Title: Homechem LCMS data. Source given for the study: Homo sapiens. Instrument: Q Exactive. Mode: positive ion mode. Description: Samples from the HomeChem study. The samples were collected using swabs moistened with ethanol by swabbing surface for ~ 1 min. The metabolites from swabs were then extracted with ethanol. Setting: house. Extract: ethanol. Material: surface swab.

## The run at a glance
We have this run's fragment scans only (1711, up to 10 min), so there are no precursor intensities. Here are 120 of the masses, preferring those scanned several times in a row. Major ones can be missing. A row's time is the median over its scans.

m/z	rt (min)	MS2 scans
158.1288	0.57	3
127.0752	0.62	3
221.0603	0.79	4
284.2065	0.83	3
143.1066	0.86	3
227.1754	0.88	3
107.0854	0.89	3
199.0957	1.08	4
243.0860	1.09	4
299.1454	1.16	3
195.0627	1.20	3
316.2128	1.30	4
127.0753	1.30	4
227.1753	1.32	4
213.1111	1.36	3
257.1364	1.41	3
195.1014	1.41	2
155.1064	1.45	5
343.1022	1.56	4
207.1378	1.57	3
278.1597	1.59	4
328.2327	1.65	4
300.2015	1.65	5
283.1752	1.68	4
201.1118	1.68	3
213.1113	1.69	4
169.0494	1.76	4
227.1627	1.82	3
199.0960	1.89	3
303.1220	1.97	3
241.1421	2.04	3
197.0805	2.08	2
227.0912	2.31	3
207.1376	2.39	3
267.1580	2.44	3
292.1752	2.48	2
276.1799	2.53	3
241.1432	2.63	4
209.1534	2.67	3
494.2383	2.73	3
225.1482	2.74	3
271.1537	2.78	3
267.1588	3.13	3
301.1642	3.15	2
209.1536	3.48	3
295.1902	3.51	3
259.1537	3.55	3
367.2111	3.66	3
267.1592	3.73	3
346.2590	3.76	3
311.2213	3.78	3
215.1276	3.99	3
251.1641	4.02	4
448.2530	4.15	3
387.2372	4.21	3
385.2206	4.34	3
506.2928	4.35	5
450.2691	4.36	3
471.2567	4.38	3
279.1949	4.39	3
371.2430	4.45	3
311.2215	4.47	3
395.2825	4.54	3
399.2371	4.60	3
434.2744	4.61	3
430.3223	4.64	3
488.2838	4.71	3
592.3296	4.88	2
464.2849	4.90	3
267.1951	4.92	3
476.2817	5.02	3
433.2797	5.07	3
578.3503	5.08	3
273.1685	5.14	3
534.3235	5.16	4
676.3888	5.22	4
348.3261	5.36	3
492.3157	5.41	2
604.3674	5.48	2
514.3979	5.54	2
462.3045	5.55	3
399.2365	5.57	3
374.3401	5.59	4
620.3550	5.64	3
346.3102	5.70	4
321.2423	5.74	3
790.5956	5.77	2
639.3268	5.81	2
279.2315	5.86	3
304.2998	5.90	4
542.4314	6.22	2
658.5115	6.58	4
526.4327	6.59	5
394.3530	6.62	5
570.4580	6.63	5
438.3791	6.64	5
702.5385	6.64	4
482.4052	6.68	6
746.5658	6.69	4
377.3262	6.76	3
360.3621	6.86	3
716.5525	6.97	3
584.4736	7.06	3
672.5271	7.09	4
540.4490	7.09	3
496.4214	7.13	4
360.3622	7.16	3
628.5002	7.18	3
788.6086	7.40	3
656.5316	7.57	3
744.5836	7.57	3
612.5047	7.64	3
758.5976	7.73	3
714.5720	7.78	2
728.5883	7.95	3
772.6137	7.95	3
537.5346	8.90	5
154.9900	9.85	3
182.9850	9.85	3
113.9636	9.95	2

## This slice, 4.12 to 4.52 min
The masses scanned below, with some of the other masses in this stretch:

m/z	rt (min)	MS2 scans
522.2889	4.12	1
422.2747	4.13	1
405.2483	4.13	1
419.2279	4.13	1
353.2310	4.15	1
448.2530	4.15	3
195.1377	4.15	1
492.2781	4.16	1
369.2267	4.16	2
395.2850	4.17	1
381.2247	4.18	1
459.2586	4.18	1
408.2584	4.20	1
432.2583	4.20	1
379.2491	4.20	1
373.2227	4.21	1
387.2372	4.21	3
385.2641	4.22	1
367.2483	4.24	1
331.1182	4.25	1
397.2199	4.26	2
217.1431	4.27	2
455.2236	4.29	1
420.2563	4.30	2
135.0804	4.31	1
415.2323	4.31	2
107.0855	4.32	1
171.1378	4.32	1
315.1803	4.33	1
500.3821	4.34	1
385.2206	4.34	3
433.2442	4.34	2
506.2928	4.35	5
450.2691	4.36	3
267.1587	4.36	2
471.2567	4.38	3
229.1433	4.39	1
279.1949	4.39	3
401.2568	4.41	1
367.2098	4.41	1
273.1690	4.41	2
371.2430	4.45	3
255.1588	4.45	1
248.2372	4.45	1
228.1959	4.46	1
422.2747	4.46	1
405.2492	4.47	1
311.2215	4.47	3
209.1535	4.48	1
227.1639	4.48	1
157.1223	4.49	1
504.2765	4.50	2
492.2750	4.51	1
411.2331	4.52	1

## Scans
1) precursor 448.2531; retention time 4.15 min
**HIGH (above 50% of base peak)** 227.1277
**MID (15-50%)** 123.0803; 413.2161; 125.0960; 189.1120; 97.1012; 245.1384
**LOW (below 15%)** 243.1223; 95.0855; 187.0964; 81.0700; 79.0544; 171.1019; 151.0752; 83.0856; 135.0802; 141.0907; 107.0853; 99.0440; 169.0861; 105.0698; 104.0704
Tentative composition C21H38NO9+.
Peak formulas, by exact mass:
  79.0544: C6H7+
  81.0700: C6H9+
  83.0856: C6H11+
  95.0855: C7H11+
  97.1012: C7H13+
  99.0440: C5H7O2+
  105.0698: C8H9+
  107.0853: C8H11+
  123.0803: C8H11O+
  141.0907: C8H13O2+
  151.0752: C9H11O2+
  169.0861: C9H13O3+
  171.1019: C9H15O3+
  187.0964: C9H15O4+
  189.1120: C9H17O4+
  227.1277: C12H19O4+
  243.1223: C12H19O5+
  245.1384: C12H21O5+
  413.2161: C21H33O8+

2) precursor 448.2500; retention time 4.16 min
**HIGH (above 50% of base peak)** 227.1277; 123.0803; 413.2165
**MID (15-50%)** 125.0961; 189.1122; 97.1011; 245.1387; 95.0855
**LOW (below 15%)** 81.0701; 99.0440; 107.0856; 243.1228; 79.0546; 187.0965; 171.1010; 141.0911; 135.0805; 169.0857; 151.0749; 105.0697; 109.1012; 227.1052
Fragments with one fitting formula: 141.0911 C8H13O2+, 123.0803 C8H11O+, 109.1012 C8H13+, 107.0856 C8H11+, 105.0697 C8H9+, 99.0440 C5H7O2+, 97.1011 C7H13+, 95.0855 C7H11+, 81.0701 C6H9+, 79.0546 C6H7+.

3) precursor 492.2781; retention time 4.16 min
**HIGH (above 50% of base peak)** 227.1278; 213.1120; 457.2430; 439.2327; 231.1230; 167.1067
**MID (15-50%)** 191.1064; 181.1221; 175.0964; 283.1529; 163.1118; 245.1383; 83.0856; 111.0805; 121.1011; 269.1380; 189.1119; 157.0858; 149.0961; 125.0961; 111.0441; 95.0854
Tentative composition C23H42NO10+.
Peak formulas, by exact mass:
  83.0856: C6H11+
  95.0854: C7H11+
  111.0441: C6H7O2+
  111.0805: C7H11O+
  121.1011: C9H13+
  149.0961: C10H13O+
  157.0858: C8H13O3+
  163.1118: C11H15O+
  167.1067: C10H15O2+
  175.0964: C8H15O4+
  181.1221: C11H17O2+
  189.1119: C9H17O4+
  191.1064: C12H15O2+
  213.1120: C11H17O4+
  227.1278: C12H19O4+
  231.1230: C11H19O5+
  245.1383: C12H21O5+
  269.1380: C14H21O5+
  283.1529: C15H23O5+
  439.2327: C23H35O8+
  457.2430: C23H37O9+

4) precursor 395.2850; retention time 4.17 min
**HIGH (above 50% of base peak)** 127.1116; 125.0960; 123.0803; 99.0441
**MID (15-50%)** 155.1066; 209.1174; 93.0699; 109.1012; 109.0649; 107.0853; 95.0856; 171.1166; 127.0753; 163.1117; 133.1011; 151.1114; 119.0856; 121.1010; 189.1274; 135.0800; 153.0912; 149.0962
Fragments with one fitting formula: 171.1166 C13H15+, 163.1117 C11H15O+, 155.1066 C9H15O2+, 153.0912 C9H13O2+, 151.1114 C10H15O+, 149.0962 C10H13O+, 133.1011 C10H13+, 127.1116 C8H15O+, 127.0753 C7H11O2+, 123.0803 C8H11O+, 121.1010 C9H13+, 119.0856 C9H11+, 109.1012 C8H13+, 109.0649 C7H9O+, 107.0853 C8H11+, 99.0441 C5H7O2+, 95.0856 C7H11+, 93.0699 C7H9+.

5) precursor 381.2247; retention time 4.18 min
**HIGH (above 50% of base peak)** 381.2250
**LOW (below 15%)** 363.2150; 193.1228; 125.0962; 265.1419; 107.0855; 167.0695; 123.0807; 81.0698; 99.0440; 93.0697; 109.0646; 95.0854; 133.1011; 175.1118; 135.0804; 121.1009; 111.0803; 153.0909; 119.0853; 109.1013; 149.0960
Tentative composition C19H34NaO6+. This ion alone may not settle the call.
Peak formulas, by exact mass:
  81.0698: C6H9+
  93.0697: C7H9+
  95.0854: C7H11+
  99.0440: C5H7O2+
  107.0855: C8H11+
  109.0646: C7H9O+
  109.1013: C8H13+
  111.0803: C7H11O+
  119.0853: C9H11+
  121.1009: C9H13+
  123.0807: C8H11O+
  133.1011: C10H13+
  149.0960: C10H13O+
  153.0909: C9H13O2+
  167.0695: C9H11O3+
  175.1118: C12H15O+
  193.1228: C12H17O2+
  265.1419: C13H22NaO4+
  363.2150: C19H32NaO5+
  381.2250: C19H34NaO6+ precursor

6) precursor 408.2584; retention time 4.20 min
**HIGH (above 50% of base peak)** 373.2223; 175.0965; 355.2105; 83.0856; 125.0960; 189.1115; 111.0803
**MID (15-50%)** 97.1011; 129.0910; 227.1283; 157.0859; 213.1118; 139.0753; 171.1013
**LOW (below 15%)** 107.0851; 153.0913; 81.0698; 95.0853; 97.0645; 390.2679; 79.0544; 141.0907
Tentative composition C19H38NO8+.
Peak formulas, by exact mass:
  79.0544: C6H7+
  81.0698: C6H9+
  83.0856: C6H11+
  95.0853: C7H11+
  97.0645: C6H9O+
  97.1011: C7H13+
  107.0851: C8H11+
  111.0803: C7H11O+
  129.0910: C7H13O2+
  139.0753: C8H11O2+
  141.0907: C8H13O2+
  153.0913: C9H13O2+
  157.0859: C8H13O3+
  171.1013: C9H15O3+
  175.0965: C8H15O4+
  189.1115: C9H17O4+
  213.1118: C11H17O4+
  355.2105: C19H31O6+
  373.2223: C19H33O7+

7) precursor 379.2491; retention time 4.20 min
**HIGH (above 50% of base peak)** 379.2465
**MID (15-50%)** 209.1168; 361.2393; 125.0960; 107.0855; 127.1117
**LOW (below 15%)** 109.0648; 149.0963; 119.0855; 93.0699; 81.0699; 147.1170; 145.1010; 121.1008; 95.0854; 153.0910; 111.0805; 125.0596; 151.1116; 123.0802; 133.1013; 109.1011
Ion C22H35O5+, likely [M+H]+ of C22H34O5; structure open.
Peak formulas, by exact mass:
  81.0699: C6H9+
  93.0699: C7H9+
  95.0854: C7H11+
  107.0855: C8H11+
  109.0648: C7H9O+
  109.1011: C8H13+
  111.0805: C7H11O+
  119.0855: C9H11+
  121.1008: C9H13+
  123.0802: C8H11O+
  125.0596: C7H9O2+
  127.1117: C8H15O+
  133.1013: C10H13+
  145.1010: C11H13+
  147.1170: C11H15+
  149.0963: C10H13O+
  151.1116: C10H15O+
  153.0910: C9H13O2+
  209.1168: C12H17O3+
  379.2465: C22H35O5+ precursor

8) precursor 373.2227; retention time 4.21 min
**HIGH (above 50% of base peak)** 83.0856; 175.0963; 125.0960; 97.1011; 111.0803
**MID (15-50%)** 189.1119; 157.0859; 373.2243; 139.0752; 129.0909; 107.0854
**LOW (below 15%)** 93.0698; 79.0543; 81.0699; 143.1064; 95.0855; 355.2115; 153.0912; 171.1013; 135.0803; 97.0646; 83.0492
Tentative composition C19H33O7+. This ion alone may not settle the call.
Peak formulas, by exact mass:
  79.0543: C6H7+
  81.0699: C6H9+
  83.0492: C5H7O+
  83.0856: C6H11+
  93.0698: C7H9+
  95.0855: C7H11+
  97.0646: C6H9O+
  97.1011: C7H13+
  107.0854: C8H11+
  111.0803: C7H11O+
  129.0909: C7H13O2+
  139.0752: C8H11O2+
  143.1064: C8H15O2+
  153.0912: C9H13O2+
  157.0859: C8H13O3+
  171.1013: C9H15O3+
  175.0963: C8H15O4+
  189.1119: C9H17O4+
  355.2115: C19H31O6+
  373.2243: C19H33O7+ precursor

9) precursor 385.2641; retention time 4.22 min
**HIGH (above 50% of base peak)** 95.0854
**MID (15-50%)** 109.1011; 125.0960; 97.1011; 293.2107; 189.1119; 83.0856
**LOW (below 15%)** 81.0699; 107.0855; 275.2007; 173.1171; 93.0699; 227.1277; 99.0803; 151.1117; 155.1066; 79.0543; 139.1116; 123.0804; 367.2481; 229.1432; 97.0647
Fragments with one fitting formula: 173.1171 C9H17O3+, 155.1066 C9H15O2+, 151.1117 C10H15O+, 139.1116 C9H15O+, 123.0804 C8H11O+, 109.1011 C8H13+, 107.0855 C8H11+, 99.0803 C6H11O+, 97.1011 C7H13+, 97.0647 C6H9O+, 95.0854 C7H11+, 93.0699 C7H9+, 83.0856 C6H11+, 81.0699 C6H9+, 79.0543 C6H7+.

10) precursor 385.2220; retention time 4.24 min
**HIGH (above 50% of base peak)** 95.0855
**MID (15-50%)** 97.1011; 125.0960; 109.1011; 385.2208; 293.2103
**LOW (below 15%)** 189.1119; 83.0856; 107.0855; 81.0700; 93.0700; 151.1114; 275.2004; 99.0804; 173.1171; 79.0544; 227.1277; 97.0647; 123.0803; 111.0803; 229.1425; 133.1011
Ion C20H33O7+, likely [M+H]+ of C20H32O7; structure open. A better scan would help confirm this.
Peak formulas, by exact mass:
  79.0544: C6H7+
  81.0700: C6H9+
  83.0856: C6H11+
  93.0700: C7H9+
  95.0855: C7H11+
  97.0647: C6H9O+
  97.1011: C7H13+
  99.0804: C6H11O+
  107.0855: C8H11+
  109.1011: C8H13+
  111.0803: C7H11O+
  123.0803: C8H11O+
  133.1011: C10H13+
  151.1114: C10H15O+
  173.1171: C9H17O3+
  189.1119: C9H17O4+
  227.1277: C12H19O4+
  229.1425: C12H21O4+
  275.2004: C18H27O2+
  293.2103: C18H29O3+
  385.2208: C20H33O7+ precursor

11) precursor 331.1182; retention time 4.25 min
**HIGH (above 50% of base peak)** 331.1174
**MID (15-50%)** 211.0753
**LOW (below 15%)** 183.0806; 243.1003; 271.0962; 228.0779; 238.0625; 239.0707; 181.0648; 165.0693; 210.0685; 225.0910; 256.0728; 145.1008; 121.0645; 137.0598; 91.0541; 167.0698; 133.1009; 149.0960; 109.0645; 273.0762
Ion C18H19O6+, likely [M+H]+ of C18H18O6; structure open.
Peak formulas, by exact mass:
  91.0541: C7H7+
  109.0645: C7H9O+
  121.0645: C8H9O+
  133.1009: C10H13+
  137.0598: C8H9O2+
  145.1008: C11H13+
  149.0960: C10H13O+
  165.0693: C13H9+
  167.0698: C9H11O3+
  181.0648: C13H9O+
  183.0806: C13H11O+
  211.0753: C14H11O2+
  225.0910: C15H13O2+
  228.0779: C14H12O3+•
  238.0625: C15H10O3+•
  239.0707: C15H11O3+
  256.0728: C15H12O4+•
  271.0962: C16H15O4+
  273.0762: C15H13O5+
  331.1174: C18H19O6+ precursor

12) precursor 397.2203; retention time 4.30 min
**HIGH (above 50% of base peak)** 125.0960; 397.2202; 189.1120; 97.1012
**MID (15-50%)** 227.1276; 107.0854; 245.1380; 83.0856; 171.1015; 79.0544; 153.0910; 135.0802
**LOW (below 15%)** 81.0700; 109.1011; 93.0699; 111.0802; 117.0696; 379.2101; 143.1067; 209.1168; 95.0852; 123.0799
Tentative composition C21H33O7+. This ion alone may not settle the call.
Peak formulas, by exact mass:
  79.0544: C6H7+
  81.0700: C6H9+
  83.0856: C6H11+
  93.0699: C7H9+
  97.1012: C7H13+
  107.0854: C8H11+
  109.1011: C8H13+
  111.0802: C7H11O+
  117.0696: C9H9+
  143.1067: C8H15O2+
  153.0910: C9H13O2+
  171.1015: C9H15O3+
  189.1120: C9H17O4+
  209.1168: C12H17O3+
  227.1276: C12H19O4+
  245.1380: C12H21O5+
  379.2101: C21H31O6+
  397.2202: C21H33O7+ precursor

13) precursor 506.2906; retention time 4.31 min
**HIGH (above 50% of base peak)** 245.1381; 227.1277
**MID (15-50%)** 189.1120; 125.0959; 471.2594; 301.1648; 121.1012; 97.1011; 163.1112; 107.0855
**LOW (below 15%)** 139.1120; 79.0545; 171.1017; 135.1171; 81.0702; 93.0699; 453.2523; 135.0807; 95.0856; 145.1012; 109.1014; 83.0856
Fragments with one fitting formula: 171.1017 C9H15O3+, 145.1012 C11H13+, 139.1120 C9H15O+, 135.1171 C10H15+, 121.1012 C9H13+, 109.1014 C8H13+, 107.0855 C8H11+, 97.1011 C7H13+, 95.0856 C7H11+, 93.0699 C7H9+, 83.0856 C6H11+, 81.0702 C6H9+, 79.0545 C6H7+.

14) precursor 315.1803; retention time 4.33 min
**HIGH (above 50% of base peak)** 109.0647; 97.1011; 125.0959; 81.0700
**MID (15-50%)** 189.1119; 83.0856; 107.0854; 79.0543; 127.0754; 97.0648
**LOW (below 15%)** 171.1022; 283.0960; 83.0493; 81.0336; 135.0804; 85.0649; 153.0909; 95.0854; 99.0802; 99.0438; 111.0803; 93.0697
Ion C16H27O6+, likely [M+H]+ of C16H26O6; structure open.
Peak formulas, by exact mass:
  79.0543: C6H7+
  81.0336: C5H5O+
  81.0700: C6H9+
  83.0493: C5H7O+
  83.0856: C6H11+
  85.0649: C5H9O+
  93.0697: C7H9+
  95.0854: C7H11+
  97.0648: C6H9O+
  97.1011: C7H13+
  99.0438: C5H7O2+
  99.0802: C6H11O+
  107.0854: C8H11+
  109.0647: C7H9O+
  111.0803: C7H11O+
  127.0754: C7H11O2+
  153.0909: C9H13O2+
  171.1022: C9H15O3+
  189.1119: C9H17O4+

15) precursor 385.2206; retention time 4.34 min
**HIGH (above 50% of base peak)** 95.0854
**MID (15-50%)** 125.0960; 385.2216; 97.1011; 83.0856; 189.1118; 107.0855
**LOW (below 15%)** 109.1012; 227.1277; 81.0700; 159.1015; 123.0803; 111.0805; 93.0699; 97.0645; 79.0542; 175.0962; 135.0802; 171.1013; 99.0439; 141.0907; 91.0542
Tentative composition C20H33O7+. This ion alone may not settle the call.
Peak formulas, by exact mass:
  79.0542: C6H7+
  81.0700: C6H9+
  83.0856: C6H11+
  93.0699: C7H9+
  95.0854: C7H11+
  97.0645: C6H9O+
  97.1011: C7H13+
  99.0439: C5H7O2+
  107.0855: C8H11+
  109.1012: C8H13+
  111.0805: C7H11O+
  123.0803: C8H11O+
  141.0907: C8H13O2+
  159.1015: C8H15O3+
  171.1013: C9H15O3+
  175.0962: C8H15O4+
  189.1118: C9H17O4+
  227.1277: C12H19O4+
  385.2216: C20H33O7+ precursor

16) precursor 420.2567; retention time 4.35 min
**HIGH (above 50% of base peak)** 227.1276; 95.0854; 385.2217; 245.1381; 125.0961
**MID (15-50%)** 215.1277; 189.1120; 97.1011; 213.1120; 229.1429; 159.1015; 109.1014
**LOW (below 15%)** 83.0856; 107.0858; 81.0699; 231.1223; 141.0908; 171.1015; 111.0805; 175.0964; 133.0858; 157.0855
Tentative composition C20H38NO8+.
Peak formulas, by exact mass:
  81.0699: C6H9+
  83.0856: C6H11+
  95.0854: C7H11+
  97.1011: C7H13+
  107.0858: C8H11+
  109.1014: C8H13+
  111.0805: C7H11O+
  133.0858: C6H13O3+
  141.0908: C8H13O2+
  157.0855: C8H13O3+
  159.1015: C8H15O3+
  171.1015: C9H15O3+
  175.0964: C8H15O4+
  189.1120: C9H17O4+
  213.1120: C11H17O4+
  215.1277: C11H19O4+
  227.1276: C12H19O4+
  229.1429: C12H21O4+
  231.1223: C11H19O5+
  245.1381: C12H21O5+
  385.2217: C20H33O7+

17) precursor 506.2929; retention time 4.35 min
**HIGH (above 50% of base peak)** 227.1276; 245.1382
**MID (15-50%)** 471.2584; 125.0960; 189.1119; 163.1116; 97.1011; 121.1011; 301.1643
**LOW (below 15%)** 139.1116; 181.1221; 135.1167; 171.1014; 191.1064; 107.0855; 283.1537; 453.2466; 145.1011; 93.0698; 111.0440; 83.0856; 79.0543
Tentative composition C24H44NO10+.
Peak formulas, by exact mass:
  83.0856: C6H11+
  93.0698: C7H9+
  97.1011: C7H13+
  107.0855: C8H11+
  111.0440: C6H7O2+
  121.1011: C9H13+
  135.1167: C10H15+
  139.1116: C9H15O+
  145.1011: C11H13+
  163.1116: C11H15O+
  171.1014: C9H15O3+
  181.1221: C11H17O2+
  189.1119: C9H17O4+
  191.1064: C12H15O2+
  227.1276: C12H19O4+
  245.1382: C12H21O5+
  283.1537: C15H23O5+
  301.1643: C15H25O6+
  453.2466: C24H37O8+
  471.2584: C24H39O9+

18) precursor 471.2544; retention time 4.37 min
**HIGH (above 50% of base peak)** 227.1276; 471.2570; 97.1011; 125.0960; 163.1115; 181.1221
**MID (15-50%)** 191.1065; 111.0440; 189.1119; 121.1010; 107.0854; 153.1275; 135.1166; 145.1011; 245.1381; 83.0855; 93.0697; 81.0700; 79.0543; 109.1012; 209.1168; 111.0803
Formula candidates: C19H39N2O11+, score 0.60; C31H35O4+, score 0.25. Top candidate: [M+H]+ of C19H38N2O11. Under C19H39N2O11+: assigned ions: 245.1381 C12H21O5+, 227.1276 C12H19O4+, 209.1168 C12H17O3+, 191.1065 C12H15O2+, 189.1119 C9H17O4+, 181.1221 C11H17O2+, 163.1115 C11H15O+, 153.1275 C10H17O+, 145.1011 C11H13+, 135.1166 C10H15+, 121.1010 C9H13+, 111.0803 C7H11O+, 111.0440 C6H7O2+, 109.1012 C8H13+, 107.0854 C8H11+, 97.1011 C7H13+, 93.0697 C7H9+, 83.0855 C6H11+, 81.0700 C6H9+, 79.0543 C6H7+.

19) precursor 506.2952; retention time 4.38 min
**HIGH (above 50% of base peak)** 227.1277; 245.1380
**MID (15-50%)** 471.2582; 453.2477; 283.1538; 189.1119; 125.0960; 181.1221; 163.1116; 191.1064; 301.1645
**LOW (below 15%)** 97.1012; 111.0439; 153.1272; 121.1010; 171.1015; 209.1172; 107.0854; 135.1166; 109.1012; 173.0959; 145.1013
Tentative composition C24H44NO10+.
Peak formulas, by exact mass:
  97.1012: C7H13+
  107.0854: C8H11+
  109.1012: C8H13+
  111.0439: C6H7O2+
  121.1010: C9H13+
  135.1166: C10H15+
  145.1013: C11H13+
  153.1272: C10H17O+
  163.1116: C11H15O+
  171.1015: C9H15O3+
  173.0959: C12H13O+
  181.1221: C11H17O2+
  189.1119: C9H17O4+
  191.1064: C12H15O2+
  209.1172: C12H17O3+
  227.1277: C12H19O4+
  245.1380: C12H21O5+
  283.1538: C15H23O5+
  301.1645: C15H25O6+
  453.2477: C24H37O8+
  471.2582: C24H39O9+

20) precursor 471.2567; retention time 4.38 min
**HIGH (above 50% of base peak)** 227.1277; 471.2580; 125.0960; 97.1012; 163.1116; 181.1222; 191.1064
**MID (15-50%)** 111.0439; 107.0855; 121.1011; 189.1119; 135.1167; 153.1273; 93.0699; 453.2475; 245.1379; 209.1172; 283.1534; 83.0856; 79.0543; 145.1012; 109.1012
Ion C24H39O9+, likely [M+H]+ of C24H38O9; structure open.
Peak formulas, by exact mass:
  79.0543: C6H7+
  83.0856: C6H11+
  93.0699: C7H9+
  97.1012: C7H13+
  107.0855: C8H11+
  109.1012: C8H13+
  111.0439: C6H7O2+
  121.1011: C9H13+
  135.1167: C10H15+
  145.1012: C11H13+
  153.1273: C10H17O+
  163.1116: C11H15O+
  181.1222: C11H17O2+
  189.1119: C9H17O4+
  191.1064: C12H15O2+
  209.1172: C12H17O3+
  227.1277: C12H19O4+
  245.1379: C12H21O5+
  283.1534: C15H23O5+
  453.2475: C24H37O8+
  471.2580: C24H39O9+ precursor

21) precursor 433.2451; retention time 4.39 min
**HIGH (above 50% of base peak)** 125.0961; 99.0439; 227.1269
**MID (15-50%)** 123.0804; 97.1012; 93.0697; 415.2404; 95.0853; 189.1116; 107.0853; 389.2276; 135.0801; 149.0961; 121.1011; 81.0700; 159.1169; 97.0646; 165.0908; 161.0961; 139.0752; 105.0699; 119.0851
Tentative composition C22H33N4O5+. The call may need more than this one scan.
Ranked candidates for C22H32N4O5 [M+H]+:
  CC(C)CC1NC(=O)C(C)N(C)C(=O)CNC(=O)C(C(O)c2ccccc2)N(C)C1=O (22%)
  CC(C)CC1NC(=O)CNC(=O)C(C)N(C)C(=O)C(C(O)c2ccccc2)N(C)C1=O (3%)
  other (75%)
Peak formulas, by exact mass:
  81.0700: C6H9+
  93.0697: C7H9+
  95.0853: C7H11+
  97.0646: C6H9O+
  97.1012: C7H13+
  99.0439: C5H7O2+
  105.0699: C8H9+
  107.0853: C8H11+
  119.0851: C9H11+
  121.1011: C9H13+
  123.0804: C8H11O+
  139.0752: C8H11O2+
  149.0961: C10H13O+
  159.1169: C12H15+
  161.0961: C11H13O+
  165.0908: C10H13O2+
  189.1116: C9H17O4+
  227.1269: C12H19O4+

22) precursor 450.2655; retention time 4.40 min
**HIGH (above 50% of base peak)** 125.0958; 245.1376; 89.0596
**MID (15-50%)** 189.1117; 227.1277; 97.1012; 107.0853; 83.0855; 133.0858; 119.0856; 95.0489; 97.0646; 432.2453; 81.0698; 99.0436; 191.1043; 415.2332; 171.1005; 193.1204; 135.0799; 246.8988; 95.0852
Fragments with one fitting formula: 133.0858 C6H13O3+, 119.0856 C9H11+, 107.0853 C8H11+, 99.0436 C5H7O2+, 97.1012 C7H13+, 97.0646 C6H9O+, 95.0852 C7H11+, 95.0489 C6H7O+, 89.0596 C4H9O2+, 83.0855 C6H11+, 81.0698 C6H9+. Commonly read as 133.0858 (polyethylene glycol unit), 89.0596 (polyethylene glycol unit), though other structures fit.

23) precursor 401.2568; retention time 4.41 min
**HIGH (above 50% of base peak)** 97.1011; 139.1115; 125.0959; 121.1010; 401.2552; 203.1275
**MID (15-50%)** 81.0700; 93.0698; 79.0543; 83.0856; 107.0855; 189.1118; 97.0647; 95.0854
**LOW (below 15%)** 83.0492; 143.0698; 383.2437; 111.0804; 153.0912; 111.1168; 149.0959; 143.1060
Fragments with one fitting formula: 153.0912 C9H13O2+, 149.0959 C10H13O+, 143.0698 C7H11O3+, 139.1115 C9H15O+, 121.1010 C9H13+, 111.1168 C8H15+, 111.0804 C7H11O+, 107.0855 C8H11+, 97.1011 C7H13+, 97.0647 C6H9O+, 95.0854 C7H11+, 93.0698 C7H9+, 83.0856 C6H11+, 83.0492 C5H7O+, 81.0700 C6H9+, 79.0543 C6H7+.

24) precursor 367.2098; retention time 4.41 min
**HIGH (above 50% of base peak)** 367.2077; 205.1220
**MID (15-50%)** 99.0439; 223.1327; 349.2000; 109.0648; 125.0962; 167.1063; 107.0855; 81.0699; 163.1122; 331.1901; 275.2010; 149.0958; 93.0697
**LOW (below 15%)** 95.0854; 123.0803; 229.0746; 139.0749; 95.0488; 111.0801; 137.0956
Losses from the precursor: H2O to 349.2000. Formula candidates: C20H31O6+, score 0.86. Under C20H31O6+: assigned ions: 349.2000 C20H29O5+, 331.1901 C20H27O4+, 275.2010 C18H27O2+, 223.1327 C13H19O3+, 205.1220 C13H17O2+, 167.1063 C10H15O2+, 163.1122 C11H15O+, 149.0958 C10H13O+, 139.0749 C8H11O2+, 137.0956 C9H13O+, 123.0803 C8H11O+, 111.0801 C7H11O+, 109.0648 C7H9O+, 107.0855 C8H11+, 99.0439 C5H7O2+, 95.0854 C7H11+, 95.0488 C6H7O+, 93.0697 C7H9+, 81.0699 C6H9+.

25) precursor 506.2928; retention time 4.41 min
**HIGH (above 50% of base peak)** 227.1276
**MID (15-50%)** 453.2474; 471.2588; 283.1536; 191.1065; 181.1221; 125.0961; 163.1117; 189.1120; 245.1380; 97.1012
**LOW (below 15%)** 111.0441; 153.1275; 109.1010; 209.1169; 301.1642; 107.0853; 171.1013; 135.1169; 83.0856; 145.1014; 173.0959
Ion C24H44NO10+, likely [M+NH4]+ of C24H40O10; structure open.
Peak formulas, by exact mass:
  83.0856: C6H11+
  97.1012: C7H13+
  107.0853: C8H11+
  109.1010: C8H13+
  111.0441: C6H7O2+
  135.1169: C10H15+
  145.1014: C11H13+
  153.1275: C10H17O+
  163.1117: C11H15O+
  171.1013: C9H15O3+
  173.0959: C12H13O+
  181.1221: C11H17O2+
  189.1120: C9H17O4+
  191.1065: C12H15O2+
  209.1169: C12H17O3+
  227.1276: C12H19O4+
  245.1380: C12H21O5+
  283.1536: C15H23O5+
  301.1642: C15H25O6+
  453.2474: C24H37O8+
  471.2588: C24H39O9+

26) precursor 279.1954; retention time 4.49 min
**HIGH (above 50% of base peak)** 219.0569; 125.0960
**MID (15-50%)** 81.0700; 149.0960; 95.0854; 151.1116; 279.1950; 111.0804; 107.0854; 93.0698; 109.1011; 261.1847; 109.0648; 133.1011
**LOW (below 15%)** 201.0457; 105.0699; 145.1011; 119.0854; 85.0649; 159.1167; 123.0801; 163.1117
Composition C17H27O3+; not identified further.
Peak formulas, by exact mass:
  81.0700: C6H9+
  85.0649: C5H9O+
  93.0698: C7H9+
  95.0854: C7H11+
  105.0699: C8H9+
  107.0854: C8H11+
  109.0648: C7H9O+
  109.1011: C8H13+
  111.0804: C7H11O+
  119.0854: C9H11+
  123.0801: C8H11O+
  133.1011: C10H13+
  145.1011: C11H13+
  149.0960: C10H13O+
  151.1116: C10H15O+
  159.1167: C12H15+
  163.1117: C11H15O+
  261.1847: C17H25O2+
  279.1950: C17H27O3+ precursor

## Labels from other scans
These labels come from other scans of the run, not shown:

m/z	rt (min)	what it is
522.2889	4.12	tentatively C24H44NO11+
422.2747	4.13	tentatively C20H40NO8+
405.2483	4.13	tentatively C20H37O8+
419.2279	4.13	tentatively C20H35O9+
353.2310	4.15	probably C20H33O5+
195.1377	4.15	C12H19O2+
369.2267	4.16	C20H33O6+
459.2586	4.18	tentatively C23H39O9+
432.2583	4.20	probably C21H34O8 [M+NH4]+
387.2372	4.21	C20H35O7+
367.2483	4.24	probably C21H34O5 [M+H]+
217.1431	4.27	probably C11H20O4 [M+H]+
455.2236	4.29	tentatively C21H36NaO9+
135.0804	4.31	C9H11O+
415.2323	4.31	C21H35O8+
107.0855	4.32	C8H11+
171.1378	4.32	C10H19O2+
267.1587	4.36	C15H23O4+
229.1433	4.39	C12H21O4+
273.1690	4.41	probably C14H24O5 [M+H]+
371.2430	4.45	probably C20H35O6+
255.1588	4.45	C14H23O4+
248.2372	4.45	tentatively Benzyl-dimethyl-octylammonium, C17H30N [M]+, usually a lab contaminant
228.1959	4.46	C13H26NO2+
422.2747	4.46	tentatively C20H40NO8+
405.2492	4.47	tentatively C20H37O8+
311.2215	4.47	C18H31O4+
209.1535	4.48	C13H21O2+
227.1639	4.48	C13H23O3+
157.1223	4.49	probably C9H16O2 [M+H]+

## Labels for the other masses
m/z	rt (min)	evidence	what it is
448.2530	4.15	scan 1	tentatively C21H38NO9+
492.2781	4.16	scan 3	tentatively C23H42NO10+
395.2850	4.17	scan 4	unlabelled
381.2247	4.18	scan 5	tentatively C19H34NaO6+
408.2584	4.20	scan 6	tentatively C19H38NO8+
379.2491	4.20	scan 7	probably C22H34O5 [M+H]+
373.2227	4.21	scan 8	tentatively C19H33O7+
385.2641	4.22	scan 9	unlabelled
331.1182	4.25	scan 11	probably C18H18O6 [M+H]+
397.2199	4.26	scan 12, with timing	probably [M+H-H2O]+ of the molecule that gives 432.2583 (C21H34O8)
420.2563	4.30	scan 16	tentatively C20H38NO8+
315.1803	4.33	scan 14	probably C16H26O6 [M+H]+
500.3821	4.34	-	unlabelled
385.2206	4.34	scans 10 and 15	probably C20H32O7 [M+H]+
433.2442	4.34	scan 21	tentatively C22H33N4O5+
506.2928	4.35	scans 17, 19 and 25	probably C24H40O10 [M+NH4]+
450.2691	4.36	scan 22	unlabelled
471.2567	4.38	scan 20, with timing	probably [M+H-H2O]+ of the molecule that gives 506.2928 (C24H40O10)
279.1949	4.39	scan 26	C17H27O3+
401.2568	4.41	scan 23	unlabelled
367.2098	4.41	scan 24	unlabelled
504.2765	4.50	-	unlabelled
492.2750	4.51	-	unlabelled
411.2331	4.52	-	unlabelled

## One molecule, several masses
- At 4.20 min, 2 masses probably come from one molecule, C21H34O8: 432.2583 [M+NH4]+ and 397.2199 [M+H-H2O]+.
- At 4.35 min, 2 masses probably come from one molecule, C24H40O10: 506.2928 [M+NH4]+ and 471.2567 [M+H-H2O]+.